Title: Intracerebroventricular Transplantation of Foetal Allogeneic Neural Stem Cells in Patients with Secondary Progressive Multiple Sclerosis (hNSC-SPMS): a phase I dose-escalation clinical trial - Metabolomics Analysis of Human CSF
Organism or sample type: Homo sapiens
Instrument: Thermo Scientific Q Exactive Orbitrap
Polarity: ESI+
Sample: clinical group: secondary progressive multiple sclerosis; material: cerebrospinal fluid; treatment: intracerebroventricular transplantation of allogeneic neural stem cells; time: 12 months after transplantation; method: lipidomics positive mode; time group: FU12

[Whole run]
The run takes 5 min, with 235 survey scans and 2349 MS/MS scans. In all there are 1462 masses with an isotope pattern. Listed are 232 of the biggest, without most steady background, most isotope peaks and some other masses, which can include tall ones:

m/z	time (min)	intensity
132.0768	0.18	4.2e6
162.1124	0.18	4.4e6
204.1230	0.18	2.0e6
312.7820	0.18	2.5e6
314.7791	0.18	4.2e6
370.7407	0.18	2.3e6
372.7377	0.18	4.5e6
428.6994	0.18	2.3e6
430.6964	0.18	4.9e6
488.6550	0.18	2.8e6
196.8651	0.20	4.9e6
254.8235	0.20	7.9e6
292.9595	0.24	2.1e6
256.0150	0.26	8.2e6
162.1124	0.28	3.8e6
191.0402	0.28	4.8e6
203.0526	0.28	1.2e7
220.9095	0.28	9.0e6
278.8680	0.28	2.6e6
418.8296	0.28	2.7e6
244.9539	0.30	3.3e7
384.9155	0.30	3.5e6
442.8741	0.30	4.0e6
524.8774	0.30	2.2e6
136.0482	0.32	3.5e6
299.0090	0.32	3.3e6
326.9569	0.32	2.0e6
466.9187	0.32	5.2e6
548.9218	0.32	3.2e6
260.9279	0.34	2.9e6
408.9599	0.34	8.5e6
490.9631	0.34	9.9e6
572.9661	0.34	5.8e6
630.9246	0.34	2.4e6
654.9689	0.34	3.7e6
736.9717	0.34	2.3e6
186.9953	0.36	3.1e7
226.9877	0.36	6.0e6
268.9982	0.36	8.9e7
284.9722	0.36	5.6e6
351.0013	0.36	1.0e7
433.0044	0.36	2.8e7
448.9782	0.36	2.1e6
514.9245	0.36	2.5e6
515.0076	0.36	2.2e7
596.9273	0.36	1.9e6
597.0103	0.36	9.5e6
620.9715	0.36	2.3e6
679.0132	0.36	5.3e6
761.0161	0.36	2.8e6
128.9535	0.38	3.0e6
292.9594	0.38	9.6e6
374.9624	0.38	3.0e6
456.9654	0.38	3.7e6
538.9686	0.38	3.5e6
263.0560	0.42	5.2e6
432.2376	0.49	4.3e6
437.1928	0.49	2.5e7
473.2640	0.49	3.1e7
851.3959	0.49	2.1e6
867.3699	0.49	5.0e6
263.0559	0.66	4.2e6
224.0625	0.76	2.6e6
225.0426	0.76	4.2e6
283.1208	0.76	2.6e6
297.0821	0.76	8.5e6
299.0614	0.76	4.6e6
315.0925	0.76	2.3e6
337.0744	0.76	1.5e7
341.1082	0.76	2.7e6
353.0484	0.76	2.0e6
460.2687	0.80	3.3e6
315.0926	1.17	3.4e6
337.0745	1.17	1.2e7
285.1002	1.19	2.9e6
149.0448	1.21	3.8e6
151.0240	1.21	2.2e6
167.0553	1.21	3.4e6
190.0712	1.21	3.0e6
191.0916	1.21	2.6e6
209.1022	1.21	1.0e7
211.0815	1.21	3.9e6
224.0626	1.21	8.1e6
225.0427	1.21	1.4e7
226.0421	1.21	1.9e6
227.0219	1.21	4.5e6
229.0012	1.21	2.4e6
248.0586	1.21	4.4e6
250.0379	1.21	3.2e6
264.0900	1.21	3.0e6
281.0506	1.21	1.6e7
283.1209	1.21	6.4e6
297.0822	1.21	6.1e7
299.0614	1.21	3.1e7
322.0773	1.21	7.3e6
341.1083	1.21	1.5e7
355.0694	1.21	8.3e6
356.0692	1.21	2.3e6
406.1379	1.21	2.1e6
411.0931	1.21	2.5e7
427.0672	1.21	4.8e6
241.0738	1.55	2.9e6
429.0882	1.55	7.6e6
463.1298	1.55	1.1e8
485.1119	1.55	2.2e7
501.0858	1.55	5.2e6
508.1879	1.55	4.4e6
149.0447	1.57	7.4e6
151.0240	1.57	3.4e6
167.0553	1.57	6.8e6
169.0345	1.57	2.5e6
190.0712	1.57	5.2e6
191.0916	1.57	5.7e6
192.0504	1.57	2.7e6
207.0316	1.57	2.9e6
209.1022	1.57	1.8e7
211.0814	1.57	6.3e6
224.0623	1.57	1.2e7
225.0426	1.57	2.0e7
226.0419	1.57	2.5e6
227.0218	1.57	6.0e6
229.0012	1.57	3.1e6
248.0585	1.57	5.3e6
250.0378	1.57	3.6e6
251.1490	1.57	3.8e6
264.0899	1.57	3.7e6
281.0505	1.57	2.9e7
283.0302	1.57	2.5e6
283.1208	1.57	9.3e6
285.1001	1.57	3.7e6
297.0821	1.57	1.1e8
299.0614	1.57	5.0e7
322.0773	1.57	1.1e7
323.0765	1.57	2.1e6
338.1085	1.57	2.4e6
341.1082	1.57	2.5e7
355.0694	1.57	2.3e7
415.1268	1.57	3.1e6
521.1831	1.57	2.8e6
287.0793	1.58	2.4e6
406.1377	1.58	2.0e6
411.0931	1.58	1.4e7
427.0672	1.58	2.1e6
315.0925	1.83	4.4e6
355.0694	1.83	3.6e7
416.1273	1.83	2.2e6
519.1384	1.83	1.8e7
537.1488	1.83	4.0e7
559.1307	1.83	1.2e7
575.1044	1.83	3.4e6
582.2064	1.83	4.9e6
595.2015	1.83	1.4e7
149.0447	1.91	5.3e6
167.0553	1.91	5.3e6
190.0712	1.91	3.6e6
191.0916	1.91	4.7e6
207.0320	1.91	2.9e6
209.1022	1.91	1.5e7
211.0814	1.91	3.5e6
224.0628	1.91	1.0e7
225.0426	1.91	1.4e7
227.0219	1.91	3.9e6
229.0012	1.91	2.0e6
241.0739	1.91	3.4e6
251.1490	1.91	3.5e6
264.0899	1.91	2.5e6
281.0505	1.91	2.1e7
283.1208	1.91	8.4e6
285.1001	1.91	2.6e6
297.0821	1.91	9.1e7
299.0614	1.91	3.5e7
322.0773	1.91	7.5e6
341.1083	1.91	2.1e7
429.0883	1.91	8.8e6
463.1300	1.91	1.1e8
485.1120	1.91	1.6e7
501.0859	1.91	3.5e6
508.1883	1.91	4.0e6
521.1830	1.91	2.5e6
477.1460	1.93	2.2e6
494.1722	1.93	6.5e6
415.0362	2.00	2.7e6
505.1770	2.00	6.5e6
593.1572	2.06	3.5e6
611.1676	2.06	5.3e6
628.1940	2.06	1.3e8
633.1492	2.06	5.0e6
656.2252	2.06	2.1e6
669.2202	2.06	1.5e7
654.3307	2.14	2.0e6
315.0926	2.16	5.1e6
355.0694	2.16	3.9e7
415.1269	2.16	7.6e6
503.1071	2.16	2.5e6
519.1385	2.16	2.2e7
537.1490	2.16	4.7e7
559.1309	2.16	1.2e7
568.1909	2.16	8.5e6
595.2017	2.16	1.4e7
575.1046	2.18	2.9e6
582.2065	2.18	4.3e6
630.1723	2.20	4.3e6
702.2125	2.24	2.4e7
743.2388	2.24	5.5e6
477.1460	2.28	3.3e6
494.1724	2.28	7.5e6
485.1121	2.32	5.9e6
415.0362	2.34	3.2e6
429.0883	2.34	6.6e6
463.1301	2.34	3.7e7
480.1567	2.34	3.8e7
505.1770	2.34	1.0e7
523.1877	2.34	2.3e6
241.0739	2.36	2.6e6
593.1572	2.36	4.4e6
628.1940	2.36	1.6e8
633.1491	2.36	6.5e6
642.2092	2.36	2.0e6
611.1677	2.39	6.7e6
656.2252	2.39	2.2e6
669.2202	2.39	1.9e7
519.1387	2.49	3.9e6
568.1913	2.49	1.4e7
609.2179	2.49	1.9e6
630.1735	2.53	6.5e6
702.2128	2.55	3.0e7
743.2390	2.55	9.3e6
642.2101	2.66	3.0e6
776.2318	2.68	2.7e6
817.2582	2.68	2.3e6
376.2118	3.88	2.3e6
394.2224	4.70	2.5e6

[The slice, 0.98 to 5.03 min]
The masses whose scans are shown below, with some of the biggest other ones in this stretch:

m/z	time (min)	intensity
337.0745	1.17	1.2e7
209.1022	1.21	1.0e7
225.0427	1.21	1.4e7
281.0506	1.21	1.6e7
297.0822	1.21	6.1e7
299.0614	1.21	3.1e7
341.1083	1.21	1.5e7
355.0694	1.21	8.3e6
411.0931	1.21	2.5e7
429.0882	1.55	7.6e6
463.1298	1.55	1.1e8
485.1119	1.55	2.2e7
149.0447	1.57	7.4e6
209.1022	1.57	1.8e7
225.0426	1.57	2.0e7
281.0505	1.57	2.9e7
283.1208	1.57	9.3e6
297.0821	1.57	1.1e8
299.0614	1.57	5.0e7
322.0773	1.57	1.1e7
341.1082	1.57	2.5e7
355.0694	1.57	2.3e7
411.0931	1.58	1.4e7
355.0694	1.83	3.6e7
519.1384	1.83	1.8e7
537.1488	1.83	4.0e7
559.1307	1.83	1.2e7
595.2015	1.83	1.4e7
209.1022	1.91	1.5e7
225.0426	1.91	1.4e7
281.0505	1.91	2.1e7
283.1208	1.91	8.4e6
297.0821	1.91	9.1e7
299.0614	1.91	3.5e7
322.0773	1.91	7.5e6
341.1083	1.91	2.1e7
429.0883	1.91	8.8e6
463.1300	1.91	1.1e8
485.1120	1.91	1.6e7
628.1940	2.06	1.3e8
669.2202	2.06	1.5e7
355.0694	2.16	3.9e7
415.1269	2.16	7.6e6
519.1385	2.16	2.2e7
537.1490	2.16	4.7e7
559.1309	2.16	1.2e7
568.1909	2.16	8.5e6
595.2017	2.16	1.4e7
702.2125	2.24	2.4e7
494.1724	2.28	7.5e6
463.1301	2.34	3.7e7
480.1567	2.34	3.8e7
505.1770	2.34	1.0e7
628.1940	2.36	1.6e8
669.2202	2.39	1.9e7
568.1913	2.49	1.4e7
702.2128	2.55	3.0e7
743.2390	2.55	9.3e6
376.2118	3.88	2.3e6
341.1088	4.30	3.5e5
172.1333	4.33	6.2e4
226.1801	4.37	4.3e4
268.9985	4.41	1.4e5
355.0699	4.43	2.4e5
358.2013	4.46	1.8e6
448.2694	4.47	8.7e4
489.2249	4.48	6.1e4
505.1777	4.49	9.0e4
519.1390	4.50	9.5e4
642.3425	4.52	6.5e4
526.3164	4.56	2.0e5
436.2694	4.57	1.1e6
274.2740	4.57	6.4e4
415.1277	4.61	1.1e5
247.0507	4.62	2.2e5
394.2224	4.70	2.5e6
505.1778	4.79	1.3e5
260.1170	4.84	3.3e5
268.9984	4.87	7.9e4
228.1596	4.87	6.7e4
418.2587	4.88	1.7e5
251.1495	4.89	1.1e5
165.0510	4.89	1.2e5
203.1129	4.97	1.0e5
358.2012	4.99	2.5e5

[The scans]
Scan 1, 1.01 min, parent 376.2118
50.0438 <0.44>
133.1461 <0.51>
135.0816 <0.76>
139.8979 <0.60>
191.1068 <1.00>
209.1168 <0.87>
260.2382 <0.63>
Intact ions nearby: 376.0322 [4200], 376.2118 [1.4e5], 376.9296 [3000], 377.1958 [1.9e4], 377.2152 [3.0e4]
Composition C21H30NO5+; not identified further. Confidence 0.97.
Annotated peaks: 135.0816 C9H11O+; 191.1068 C12H15O2+; 209.1168 C12H17O3+; 260.2382 C18H30N+

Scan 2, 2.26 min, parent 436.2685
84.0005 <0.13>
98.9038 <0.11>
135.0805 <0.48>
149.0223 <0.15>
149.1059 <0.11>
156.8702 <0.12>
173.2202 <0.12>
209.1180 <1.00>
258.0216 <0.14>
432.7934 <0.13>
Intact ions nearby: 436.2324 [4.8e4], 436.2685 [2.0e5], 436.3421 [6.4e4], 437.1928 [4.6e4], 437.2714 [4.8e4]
[M+NH4]+ of C24H34O6, probably CC(C)OCC(O)COc1ccc(C(C)(C)c2ccc(OCC(O)CO)cc2)cc1. This scan alone may not settle the call. Confidence 0.73.
Annotated peaks: 135.0805 C9H11O+; 209.1180 C12H17O3+
Ranked candidates for C24H34O6 [M+NH4]+: CC(C)OCC(O)COc1ccc(C(C)(C)c2ccc(OCC(O)CO)cc2)cc1, p=73%; something else, p=27%

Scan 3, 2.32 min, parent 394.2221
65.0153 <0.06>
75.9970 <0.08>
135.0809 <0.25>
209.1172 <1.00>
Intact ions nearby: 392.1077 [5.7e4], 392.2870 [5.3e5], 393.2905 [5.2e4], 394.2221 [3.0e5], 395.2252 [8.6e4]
[M+NH4]+ of C21H28O6, probably Bisphenol A bis(2,3-dihydroxypropyl) ether, CC(C)(c1ccc(OCC(O)CO)cc1)c1ccc(OCC(O)CO)cc1. Confidence 0.89.
Annotated peaks: 135.0809 C9H11O+; 209.1172 C12H17O3+ (*C(C)(C)c1ccc(OCC(O)CO)cc1)
Ranked candidates for C21H28O6 [M+NH4]+: Bisphenol A bis(2,3-dihydroxypropyl) ether, CC(C)(c1ccc(OCC(O)CO)cc1)c1ccc(OCC(O)CO)cc1, p=89%; something else, p=11%

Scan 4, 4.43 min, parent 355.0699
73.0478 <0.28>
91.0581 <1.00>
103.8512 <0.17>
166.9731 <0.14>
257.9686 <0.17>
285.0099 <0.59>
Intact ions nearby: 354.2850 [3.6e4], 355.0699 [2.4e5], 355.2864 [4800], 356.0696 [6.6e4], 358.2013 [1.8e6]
Likely siloxane background ion. Confidence 0.95.

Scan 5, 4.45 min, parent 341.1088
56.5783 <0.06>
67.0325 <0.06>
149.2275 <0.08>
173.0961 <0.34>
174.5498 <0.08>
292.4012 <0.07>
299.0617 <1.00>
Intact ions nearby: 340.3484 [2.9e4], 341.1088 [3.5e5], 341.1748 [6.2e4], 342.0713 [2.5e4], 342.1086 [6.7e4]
Likely siloxane background ion. This scan alone may not settle the call. Confidence 0.93.

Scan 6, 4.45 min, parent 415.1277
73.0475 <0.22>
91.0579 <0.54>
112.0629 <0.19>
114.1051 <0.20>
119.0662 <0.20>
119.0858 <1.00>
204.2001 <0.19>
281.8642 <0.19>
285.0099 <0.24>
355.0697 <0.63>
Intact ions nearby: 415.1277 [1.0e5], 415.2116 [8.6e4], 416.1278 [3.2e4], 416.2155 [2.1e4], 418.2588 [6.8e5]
Likely siloxane background ion. Confidence 0.95. The spectrum may be mixed.

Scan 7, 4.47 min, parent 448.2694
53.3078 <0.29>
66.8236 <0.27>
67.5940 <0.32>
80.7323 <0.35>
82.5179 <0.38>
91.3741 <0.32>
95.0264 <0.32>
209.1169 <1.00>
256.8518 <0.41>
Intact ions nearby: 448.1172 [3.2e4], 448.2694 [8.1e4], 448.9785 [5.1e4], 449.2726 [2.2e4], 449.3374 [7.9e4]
Best ion formula, uncertain: C25H38NO6+. Some main peaks are unassigned, so the spectrum may be mixed.

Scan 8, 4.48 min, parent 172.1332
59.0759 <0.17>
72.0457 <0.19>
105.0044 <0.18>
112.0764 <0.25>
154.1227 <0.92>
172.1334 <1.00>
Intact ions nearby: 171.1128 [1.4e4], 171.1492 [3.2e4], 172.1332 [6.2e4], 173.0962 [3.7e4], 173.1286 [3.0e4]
Ion C9H18NO2+, likely [M+H]+ of C9H17NO2; structure open. Confidence 0.78.
Annotated peaks: 112.0764 C6H10NO+ (C3H8O lost); 154.1227 C9H16NO+ (H2O lost); 172.1334 precursor
Ranked candidates for C9H17NO2 [M+H]+: 4-hydroxy-N,N,2-trimethylhex-5-enamide, C=CC(O)CC(C)C(=O)N(C)C, p=15%; something else, p=85%

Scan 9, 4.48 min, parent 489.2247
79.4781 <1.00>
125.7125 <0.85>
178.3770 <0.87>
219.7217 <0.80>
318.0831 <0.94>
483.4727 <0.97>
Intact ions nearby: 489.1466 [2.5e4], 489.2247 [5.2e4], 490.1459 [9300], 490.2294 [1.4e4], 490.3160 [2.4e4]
Composition C28H34NaO6+; not identified further. Another ion of the same compound would help confirm this. Some main peaks are unassigned, so the spectrum may be mixed.

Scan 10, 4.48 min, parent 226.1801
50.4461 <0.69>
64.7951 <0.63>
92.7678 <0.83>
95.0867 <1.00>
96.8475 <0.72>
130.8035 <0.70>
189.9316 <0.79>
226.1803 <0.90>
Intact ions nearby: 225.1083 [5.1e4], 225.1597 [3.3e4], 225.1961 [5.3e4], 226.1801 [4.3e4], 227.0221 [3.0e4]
Best ion formula, uncertain: C13H24NO2+. This scan alone may not settle the call. Some main peaks are unassigned, so the spectrum may be mixed. The spectrum may be mixed.

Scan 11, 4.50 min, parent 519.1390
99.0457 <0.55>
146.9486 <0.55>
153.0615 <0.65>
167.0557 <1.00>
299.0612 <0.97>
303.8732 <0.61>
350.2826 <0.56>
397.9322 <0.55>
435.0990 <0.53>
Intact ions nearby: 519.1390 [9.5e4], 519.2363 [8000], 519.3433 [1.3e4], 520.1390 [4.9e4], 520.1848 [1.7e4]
Likely siloxane background ion. This scan alone may not settle the call. Confidence 0.93.

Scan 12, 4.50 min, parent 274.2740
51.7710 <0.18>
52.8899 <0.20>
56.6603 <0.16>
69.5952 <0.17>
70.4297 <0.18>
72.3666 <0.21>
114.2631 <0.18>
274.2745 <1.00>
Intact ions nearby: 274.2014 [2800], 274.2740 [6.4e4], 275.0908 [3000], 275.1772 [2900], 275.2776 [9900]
Best ion formula, uncertain: C16H36NO2+. This scan alone may not settle the call. Some main peaks are unassigned, so the spectrum may be mixed.

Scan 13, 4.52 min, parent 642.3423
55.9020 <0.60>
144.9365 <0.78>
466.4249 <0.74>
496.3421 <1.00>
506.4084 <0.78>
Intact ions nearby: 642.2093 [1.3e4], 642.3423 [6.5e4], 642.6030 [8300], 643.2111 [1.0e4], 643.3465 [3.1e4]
Best ion formula, uncertain: C39H48NO7+. This scan alone may not settle the call. Some main peaks are unassigned, so the spectrum may be mixed.

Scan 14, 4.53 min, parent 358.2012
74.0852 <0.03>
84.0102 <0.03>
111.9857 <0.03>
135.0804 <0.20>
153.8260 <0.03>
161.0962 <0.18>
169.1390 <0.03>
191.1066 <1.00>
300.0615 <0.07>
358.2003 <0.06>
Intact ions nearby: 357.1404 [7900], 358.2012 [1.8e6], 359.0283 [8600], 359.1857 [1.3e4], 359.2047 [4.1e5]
[M+NH4]+ of C21H24O4, probably Bisphenol A diglycidyl ether, CC(C)(c1ccc(OCC2CO2)cc1)c1ccc(OCC2CO2)cc1. Confidence 0.88. Likely class: Benzene and substituted derivatives.
Annotated peaks: 135.0804 C9H11O+; 161.0962 C11H13O+; 191.1066 C12H15O2+ (*C(C)(C)c1ccc(OCC2CO2)cc1); 358.2003 precursor
Ranked candidates for C21H24O4 [M+NH4]+: Bisphenol A diglycidyl ether, CC(C)(c1ccc(OCC2CO2)cc1)c1ccc(OCC2CO2)cc1, p=88%; something else, p=12%

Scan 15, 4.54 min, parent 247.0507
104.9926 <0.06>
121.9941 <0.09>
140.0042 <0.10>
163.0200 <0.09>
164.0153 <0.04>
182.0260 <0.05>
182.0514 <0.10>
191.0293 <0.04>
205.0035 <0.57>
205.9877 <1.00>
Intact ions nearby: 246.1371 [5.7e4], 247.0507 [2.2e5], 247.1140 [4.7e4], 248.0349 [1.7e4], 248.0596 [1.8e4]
Likely metal adduct ion. Confidence 0.59.

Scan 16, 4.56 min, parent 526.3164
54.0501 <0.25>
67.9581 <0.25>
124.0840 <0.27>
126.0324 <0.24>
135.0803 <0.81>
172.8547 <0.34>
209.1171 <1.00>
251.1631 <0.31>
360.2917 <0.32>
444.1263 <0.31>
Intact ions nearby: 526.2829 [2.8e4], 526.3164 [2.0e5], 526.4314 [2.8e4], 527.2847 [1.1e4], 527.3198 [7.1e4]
Composition C31H44NO6+; not identified further. Confidence 0.91. Likely class: Benzene and substituted derivatives. This scan alone may not settle the call.
Annotated peaks: 126.0324 C6H6O3+•; 135.0803 C9H11O+; 209.1171 C12H17O3+; 360.2917 C23H38NO2+

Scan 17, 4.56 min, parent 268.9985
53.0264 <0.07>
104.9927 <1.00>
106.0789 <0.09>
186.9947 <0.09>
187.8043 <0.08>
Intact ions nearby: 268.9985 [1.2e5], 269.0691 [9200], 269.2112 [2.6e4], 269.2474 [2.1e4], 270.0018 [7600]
Likely salt cluster ion: C6H9O6Na4+. This scan alone may not settle the call. Confidence 0.95.

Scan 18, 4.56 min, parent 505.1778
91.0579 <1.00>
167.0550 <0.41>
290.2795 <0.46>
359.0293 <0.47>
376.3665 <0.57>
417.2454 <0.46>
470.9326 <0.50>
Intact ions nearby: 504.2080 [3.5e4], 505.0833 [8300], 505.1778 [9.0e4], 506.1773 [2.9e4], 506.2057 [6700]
Likely siloxane background ion. This scan alone may not settle the call. Confidence 0.93.

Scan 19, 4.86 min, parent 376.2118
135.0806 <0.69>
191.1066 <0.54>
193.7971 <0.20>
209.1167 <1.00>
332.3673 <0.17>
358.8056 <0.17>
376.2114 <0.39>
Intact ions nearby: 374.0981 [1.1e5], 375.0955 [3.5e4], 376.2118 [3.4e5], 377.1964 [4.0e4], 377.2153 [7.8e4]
Composition C21H30NO5+; not identified further. This scan alone may not settle the call.

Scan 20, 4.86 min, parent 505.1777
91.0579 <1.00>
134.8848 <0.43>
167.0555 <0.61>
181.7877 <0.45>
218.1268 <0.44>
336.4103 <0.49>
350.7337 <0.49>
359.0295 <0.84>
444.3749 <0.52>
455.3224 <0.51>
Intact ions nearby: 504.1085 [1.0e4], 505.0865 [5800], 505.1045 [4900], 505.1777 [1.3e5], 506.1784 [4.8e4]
Likely siloxane background ion. This scan alone may not settle the call. Confidence 0.93.

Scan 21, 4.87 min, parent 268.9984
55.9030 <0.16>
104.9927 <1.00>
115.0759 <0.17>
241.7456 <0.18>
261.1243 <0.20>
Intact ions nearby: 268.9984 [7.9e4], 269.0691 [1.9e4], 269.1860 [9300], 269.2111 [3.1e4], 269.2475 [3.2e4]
Likely salt cluster ion: C6H9O6Na4+. This scan alone may not settle the call. Confidence 0.95. The spectrum may be mixed.

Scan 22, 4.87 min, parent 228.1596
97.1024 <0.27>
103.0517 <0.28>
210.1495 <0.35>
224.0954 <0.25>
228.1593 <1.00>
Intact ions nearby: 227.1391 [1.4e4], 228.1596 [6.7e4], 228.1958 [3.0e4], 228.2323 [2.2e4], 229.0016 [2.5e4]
Composition C12H22NO3+; not identified further. Confidence 0.90.
Annotated peaks: 97.1024 C7H13+; 210.1495 C12H20NO2+ (H2O lost); 228.1593 precursor

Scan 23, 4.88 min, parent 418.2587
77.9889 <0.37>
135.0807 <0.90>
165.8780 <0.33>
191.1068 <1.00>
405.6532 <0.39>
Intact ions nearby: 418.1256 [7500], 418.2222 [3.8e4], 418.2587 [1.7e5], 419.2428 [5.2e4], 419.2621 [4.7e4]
Best ion formula, uncertain: C24H36NO5+. Confidence 0.79.
Annotated peaks: 135.0807 C9H11O+; 191.1068 C12H15O2+

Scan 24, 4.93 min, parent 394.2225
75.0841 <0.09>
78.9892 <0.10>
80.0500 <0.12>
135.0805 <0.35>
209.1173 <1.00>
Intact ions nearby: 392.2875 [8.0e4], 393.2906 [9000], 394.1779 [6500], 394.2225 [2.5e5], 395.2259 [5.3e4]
[M+NH4]+ of C21H28O6, probably Bisphenol A bis(2,3-dihydroxypropyl) ether, CC(C)(c1ccc(OCC(O)CO)cc1)c1ccc(OCC(O)CO)cc1. Confidence 0.89. Likely class: Benzene and substituted derivatives.
Annotated peaks: 135.0805 C9H11O+; 209.1173 C12H17O3+ (*C(C)(C)c1ccc(OCC(O)CO)cc1)
Ranked candidates for C21H28O6 [M+NH4]+: Bisphenol A bis(2,3-dihydroxypropyl) ether, CC(C)(c1ccc(OCC(O)CO)cc1)c1ccc(OCC(O)CO)cc1, p=89%; something else, p=11%

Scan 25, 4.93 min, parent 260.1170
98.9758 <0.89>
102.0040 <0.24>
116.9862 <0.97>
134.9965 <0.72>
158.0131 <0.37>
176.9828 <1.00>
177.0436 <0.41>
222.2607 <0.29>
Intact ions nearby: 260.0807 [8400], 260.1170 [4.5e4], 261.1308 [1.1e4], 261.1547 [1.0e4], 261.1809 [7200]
Likely calcium adduct ion: CaC10H22NO4+. Confidence 0.93.

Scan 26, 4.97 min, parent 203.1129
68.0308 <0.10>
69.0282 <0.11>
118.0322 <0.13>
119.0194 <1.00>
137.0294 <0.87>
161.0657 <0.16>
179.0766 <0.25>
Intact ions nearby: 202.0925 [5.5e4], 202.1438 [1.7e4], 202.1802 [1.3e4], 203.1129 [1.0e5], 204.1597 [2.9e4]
Likely magnesium adduct ion: MgC8H19O4+. Confidence 0.80.

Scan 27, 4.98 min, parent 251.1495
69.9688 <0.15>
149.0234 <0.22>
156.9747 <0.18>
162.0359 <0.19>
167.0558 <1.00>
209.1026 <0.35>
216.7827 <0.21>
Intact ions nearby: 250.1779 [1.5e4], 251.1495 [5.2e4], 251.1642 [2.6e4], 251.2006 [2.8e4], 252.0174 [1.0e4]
Likely siloxane background ion. Confidence 0.95. The spectrum may be mixed.

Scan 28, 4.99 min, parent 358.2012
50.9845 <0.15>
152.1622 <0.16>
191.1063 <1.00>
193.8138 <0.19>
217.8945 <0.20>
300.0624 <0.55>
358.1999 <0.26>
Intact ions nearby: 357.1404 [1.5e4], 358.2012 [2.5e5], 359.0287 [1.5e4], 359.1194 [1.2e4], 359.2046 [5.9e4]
Best ion formula, uncertain: C21H28NO4+.

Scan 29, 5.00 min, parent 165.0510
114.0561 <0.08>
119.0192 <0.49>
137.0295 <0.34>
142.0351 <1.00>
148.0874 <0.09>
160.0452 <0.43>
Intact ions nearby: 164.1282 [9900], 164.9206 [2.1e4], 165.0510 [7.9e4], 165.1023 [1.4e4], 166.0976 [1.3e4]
Likely magnesium adduct ion: MgC6H9N2O2+. Confidence 0.76.

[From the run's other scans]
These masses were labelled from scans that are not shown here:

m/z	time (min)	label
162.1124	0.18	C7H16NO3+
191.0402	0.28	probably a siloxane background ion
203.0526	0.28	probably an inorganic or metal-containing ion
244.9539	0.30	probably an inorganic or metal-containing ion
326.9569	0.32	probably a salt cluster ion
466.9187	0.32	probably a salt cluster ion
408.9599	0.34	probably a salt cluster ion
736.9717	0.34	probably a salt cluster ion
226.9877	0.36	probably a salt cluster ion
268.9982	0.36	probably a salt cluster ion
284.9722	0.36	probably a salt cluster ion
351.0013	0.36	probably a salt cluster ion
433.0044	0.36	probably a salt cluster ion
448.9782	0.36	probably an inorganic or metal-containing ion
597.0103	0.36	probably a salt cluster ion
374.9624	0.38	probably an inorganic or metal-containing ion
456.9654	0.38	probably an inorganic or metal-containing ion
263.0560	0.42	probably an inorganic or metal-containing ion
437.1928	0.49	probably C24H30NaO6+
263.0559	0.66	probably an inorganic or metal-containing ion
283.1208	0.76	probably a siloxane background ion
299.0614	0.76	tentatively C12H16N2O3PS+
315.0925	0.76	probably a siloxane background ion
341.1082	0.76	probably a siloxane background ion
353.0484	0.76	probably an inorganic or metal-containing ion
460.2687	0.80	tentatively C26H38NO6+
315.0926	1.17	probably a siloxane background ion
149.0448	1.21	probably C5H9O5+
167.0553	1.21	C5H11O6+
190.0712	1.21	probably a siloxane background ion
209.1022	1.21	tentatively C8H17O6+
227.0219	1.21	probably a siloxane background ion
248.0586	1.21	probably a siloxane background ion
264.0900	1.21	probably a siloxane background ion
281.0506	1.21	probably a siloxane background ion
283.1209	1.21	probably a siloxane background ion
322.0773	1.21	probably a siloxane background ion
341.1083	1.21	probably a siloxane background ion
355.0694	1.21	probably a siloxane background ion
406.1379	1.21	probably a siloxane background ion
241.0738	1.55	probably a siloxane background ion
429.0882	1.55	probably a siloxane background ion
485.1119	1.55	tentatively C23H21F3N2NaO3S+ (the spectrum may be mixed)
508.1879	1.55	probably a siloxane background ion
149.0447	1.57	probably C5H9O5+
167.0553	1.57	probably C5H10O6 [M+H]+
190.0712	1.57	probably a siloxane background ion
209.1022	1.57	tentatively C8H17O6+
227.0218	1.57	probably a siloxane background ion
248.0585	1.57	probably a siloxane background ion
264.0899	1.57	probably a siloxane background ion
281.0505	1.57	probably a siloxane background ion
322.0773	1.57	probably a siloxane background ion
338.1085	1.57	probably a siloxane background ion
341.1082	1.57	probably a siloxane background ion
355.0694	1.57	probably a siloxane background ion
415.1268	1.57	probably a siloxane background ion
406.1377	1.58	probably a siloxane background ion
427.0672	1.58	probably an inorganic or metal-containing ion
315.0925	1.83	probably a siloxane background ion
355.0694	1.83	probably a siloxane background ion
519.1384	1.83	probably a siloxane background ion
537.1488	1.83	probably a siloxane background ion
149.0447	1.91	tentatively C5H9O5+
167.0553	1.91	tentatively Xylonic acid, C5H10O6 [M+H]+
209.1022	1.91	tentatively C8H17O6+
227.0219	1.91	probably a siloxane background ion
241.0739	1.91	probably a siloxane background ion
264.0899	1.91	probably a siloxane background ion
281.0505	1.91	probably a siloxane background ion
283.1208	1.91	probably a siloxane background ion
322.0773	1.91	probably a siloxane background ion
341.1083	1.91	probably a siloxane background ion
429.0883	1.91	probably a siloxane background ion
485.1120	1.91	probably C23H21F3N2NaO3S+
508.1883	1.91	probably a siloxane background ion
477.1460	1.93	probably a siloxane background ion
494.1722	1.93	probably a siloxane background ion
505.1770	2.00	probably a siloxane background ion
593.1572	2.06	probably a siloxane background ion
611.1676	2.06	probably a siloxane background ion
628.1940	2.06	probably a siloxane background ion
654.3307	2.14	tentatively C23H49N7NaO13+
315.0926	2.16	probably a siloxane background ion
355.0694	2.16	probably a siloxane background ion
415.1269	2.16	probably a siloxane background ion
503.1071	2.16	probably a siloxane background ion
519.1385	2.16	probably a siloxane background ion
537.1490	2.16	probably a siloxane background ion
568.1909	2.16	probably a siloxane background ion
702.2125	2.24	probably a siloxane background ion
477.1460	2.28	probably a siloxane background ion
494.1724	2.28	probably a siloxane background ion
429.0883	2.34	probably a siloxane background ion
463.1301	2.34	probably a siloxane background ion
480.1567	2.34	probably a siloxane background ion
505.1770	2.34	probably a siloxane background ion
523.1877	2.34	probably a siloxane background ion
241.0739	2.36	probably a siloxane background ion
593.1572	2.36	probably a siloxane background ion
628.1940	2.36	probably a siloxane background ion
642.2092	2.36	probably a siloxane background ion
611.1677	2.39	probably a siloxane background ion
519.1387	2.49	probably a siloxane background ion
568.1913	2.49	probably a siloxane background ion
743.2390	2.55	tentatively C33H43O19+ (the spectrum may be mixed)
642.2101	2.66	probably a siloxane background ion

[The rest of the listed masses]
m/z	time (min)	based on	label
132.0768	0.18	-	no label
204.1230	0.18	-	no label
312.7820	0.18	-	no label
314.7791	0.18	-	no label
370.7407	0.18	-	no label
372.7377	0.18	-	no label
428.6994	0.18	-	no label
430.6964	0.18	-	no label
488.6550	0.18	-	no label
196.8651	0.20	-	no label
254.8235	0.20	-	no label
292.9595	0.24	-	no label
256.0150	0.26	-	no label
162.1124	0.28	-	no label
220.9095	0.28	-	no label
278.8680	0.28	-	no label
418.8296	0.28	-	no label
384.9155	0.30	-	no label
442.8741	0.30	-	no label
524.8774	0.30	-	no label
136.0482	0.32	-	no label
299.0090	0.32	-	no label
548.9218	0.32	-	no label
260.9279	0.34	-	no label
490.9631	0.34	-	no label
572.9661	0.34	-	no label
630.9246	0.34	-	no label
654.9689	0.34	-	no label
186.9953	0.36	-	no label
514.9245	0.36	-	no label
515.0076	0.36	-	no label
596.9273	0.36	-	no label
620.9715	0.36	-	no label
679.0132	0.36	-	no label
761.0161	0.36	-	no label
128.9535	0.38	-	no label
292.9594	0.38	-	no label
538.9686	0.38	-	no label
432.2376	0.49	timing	probably [M+NH4]+ of the molecule that gives 437.1928 (C24H30O6)
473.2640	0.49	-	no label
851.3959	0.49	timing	probably [2M+Na]+ of the molecule that gives 437.1928 (C24H30O6)
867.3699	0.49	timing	probably [2M+K]+ of the molecule that gives 437.1928 (C24H30O6)
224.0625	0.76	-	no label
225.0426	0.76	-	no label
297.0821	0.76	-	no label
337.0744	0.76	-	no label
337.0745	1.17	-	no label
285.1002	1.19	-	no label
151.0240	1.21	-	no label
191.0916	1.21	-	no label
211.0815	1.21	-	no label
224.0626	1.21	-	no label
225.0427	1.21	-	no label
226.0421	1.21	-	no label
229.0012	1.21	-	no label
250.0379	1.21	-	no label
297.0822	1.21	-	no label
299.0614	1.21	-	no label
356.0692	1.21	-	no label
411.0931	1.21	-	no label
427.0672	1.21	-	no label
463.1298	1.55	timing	probably [M+H]+ of the molecule that gives 485.1119 (tentatively C23H21F3N2O3S)
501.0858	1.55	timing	probably [M+K]+ of the molecule that gives 485.1119 (tentatively C23H21F3N2O3S)
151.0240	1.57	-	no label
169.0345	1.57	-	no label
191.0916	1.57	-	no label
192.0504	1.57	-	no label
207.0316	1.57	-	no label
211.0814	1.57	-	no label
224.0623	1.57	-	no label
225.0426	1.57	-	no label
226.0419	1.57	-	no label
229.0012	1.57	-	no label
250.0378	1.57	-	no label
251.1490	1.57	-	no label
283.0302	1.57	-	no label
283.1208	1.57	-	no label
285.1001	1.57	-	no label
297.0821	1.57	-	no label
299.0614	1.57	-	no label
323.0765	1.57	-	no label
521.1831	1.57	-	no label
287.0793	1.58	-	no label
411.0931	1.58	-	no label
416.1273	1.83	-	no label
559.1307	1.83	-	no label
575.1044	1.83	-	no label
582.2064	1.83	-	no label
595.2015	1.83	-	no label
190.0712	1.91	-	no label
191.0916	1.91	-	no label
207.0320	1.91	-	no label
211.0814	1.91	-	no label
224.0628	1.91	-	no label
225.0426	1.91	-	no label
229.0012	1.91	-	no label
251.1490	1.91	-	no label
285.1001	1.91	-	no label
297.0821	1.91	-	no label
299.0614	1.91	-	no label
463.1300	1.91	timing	probably [M+H]+ of the molecule that gives 485.1120 (C23H21F3N2O3S)
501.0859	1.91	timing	probably [M+K]+ of the molecule that gives 485.1120 (C23H21F3N2O3S)
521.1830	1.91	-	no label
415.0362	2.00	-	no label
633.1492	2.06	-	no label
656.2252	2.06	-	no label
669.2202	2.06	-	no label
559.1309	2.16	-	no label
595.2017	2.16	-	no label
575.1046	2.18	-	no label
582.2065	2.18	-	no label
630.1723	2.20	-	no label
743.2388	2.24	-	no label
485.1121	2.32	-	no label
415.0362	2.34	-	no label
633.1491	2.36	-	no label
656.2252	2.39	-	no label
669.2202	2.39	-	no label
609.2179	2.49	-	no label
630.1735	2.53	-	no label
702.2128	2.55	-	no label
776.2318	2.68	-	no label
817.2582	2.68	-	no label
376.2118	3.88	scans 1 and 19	C21H30NO5+
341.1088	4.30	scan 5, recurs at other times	probably a siloxane background ion (perhaps background, or a peak's tail)
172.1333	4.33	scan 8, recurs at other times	probably C9H17NO2 [M+H]+ (perhaps background, or a peak's tail)
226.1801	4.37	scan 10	tentatively C13H24NO2+ (the spectrum may be mixed)
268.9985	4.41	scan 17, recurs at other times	probably a salt cluster ion (perhaps background, or a peak's tail)
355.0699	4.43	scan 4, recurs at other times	probably a siloxane background ion (perhaps background, or a peak's tail)
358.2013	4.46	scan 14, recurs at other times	likely Bisphenol A diglycidyl ether, C21H24O4 [M+NH4]+, usually a lab contaminant (perhaps background, or a peak's tail)
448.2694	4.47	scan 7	tentatively C25H38NO6+ (the spectrum may be mixed)
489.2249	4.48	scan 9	probably C28H34NaO6+ (the spectrum may be mixed)
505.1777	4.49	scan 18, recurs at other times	probably a siloxane background ion (perhaps background, or a peak's tail)
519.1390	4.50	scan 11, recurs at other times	probably a siloxane background ion (perhaps background, or a peak's tail)
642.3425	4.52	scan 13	tentatively C39H48NO7+ (the spectrum may be mixed)
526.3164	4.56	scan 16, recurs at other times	probably C31H44NO6+ (perhaps background, or a peak's tail)
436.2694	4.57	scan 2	likely CC(C)OCC(O)COc1ccc(C(C)(C)c2ccc(OCC(O)CO)cc2)cc1, C24H34O6 [M+NH4]+, usually a lab contaminant
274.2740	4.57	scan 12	tentatively C16H36NO2+ (the spectrum may be mixed)
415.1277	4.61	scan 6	probably a siloxane background ion
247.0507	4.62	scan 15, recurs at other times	probably a metal adduct ion (perhaps background, or a peak's tail)
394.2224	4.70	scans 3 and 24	likely Bisphenol A bis(2,3-dihydroxypropyl) ether, C21H28O6 [M+NH4]+, usually a lab contaminant
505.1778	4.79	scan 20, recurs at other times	probably a siloxane background ion (perhaps background, or a peak's tail)
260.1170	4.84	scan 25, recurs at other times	probably a calcium adduct ion (perhaps background, or a peak's tail)
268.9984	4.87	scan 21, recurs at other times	probably a salt cluster ion (perhaps background, or a peak's tail)
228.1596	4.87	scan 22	C12H22NO3+
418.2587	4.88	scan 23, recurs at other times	tentatively C24H36NO5+ (perhaps background, or a peak's tail)
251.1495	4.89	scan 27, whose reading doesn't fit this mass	no label
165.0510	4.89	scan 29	probably a magnesium adduct ion
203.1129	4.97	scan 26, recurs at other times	probably a magnesium adduct ion (perhaps background, or a peak's tail)
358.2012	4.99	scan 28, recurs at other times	tentatively C21H28NO4+ (perhaps background, or a peak's tail)

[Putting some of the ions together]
- At 0.49 min, 4 masses probably come from one molecule, C24H30O6: 437.1928 [M+Na]+, 432.2376 [M+NH4]+, 851.3959 [2M+Na]+ and 867.3699 [2M+K]+.
- At 1.55 min, 3 masses probably come from one molecule, C23H21F3N2O3S: 485.1119 [M+Na]+, 463.1298 [M+H]+ and 501.0858 [M+K]+.
- At 1.91 min, 3 masses probably come from one molecule, C23H21F3N2O3S: 485.1120 [M+Na]+, 463.1300 [M+H]+ and 501.0859 [M+K]+.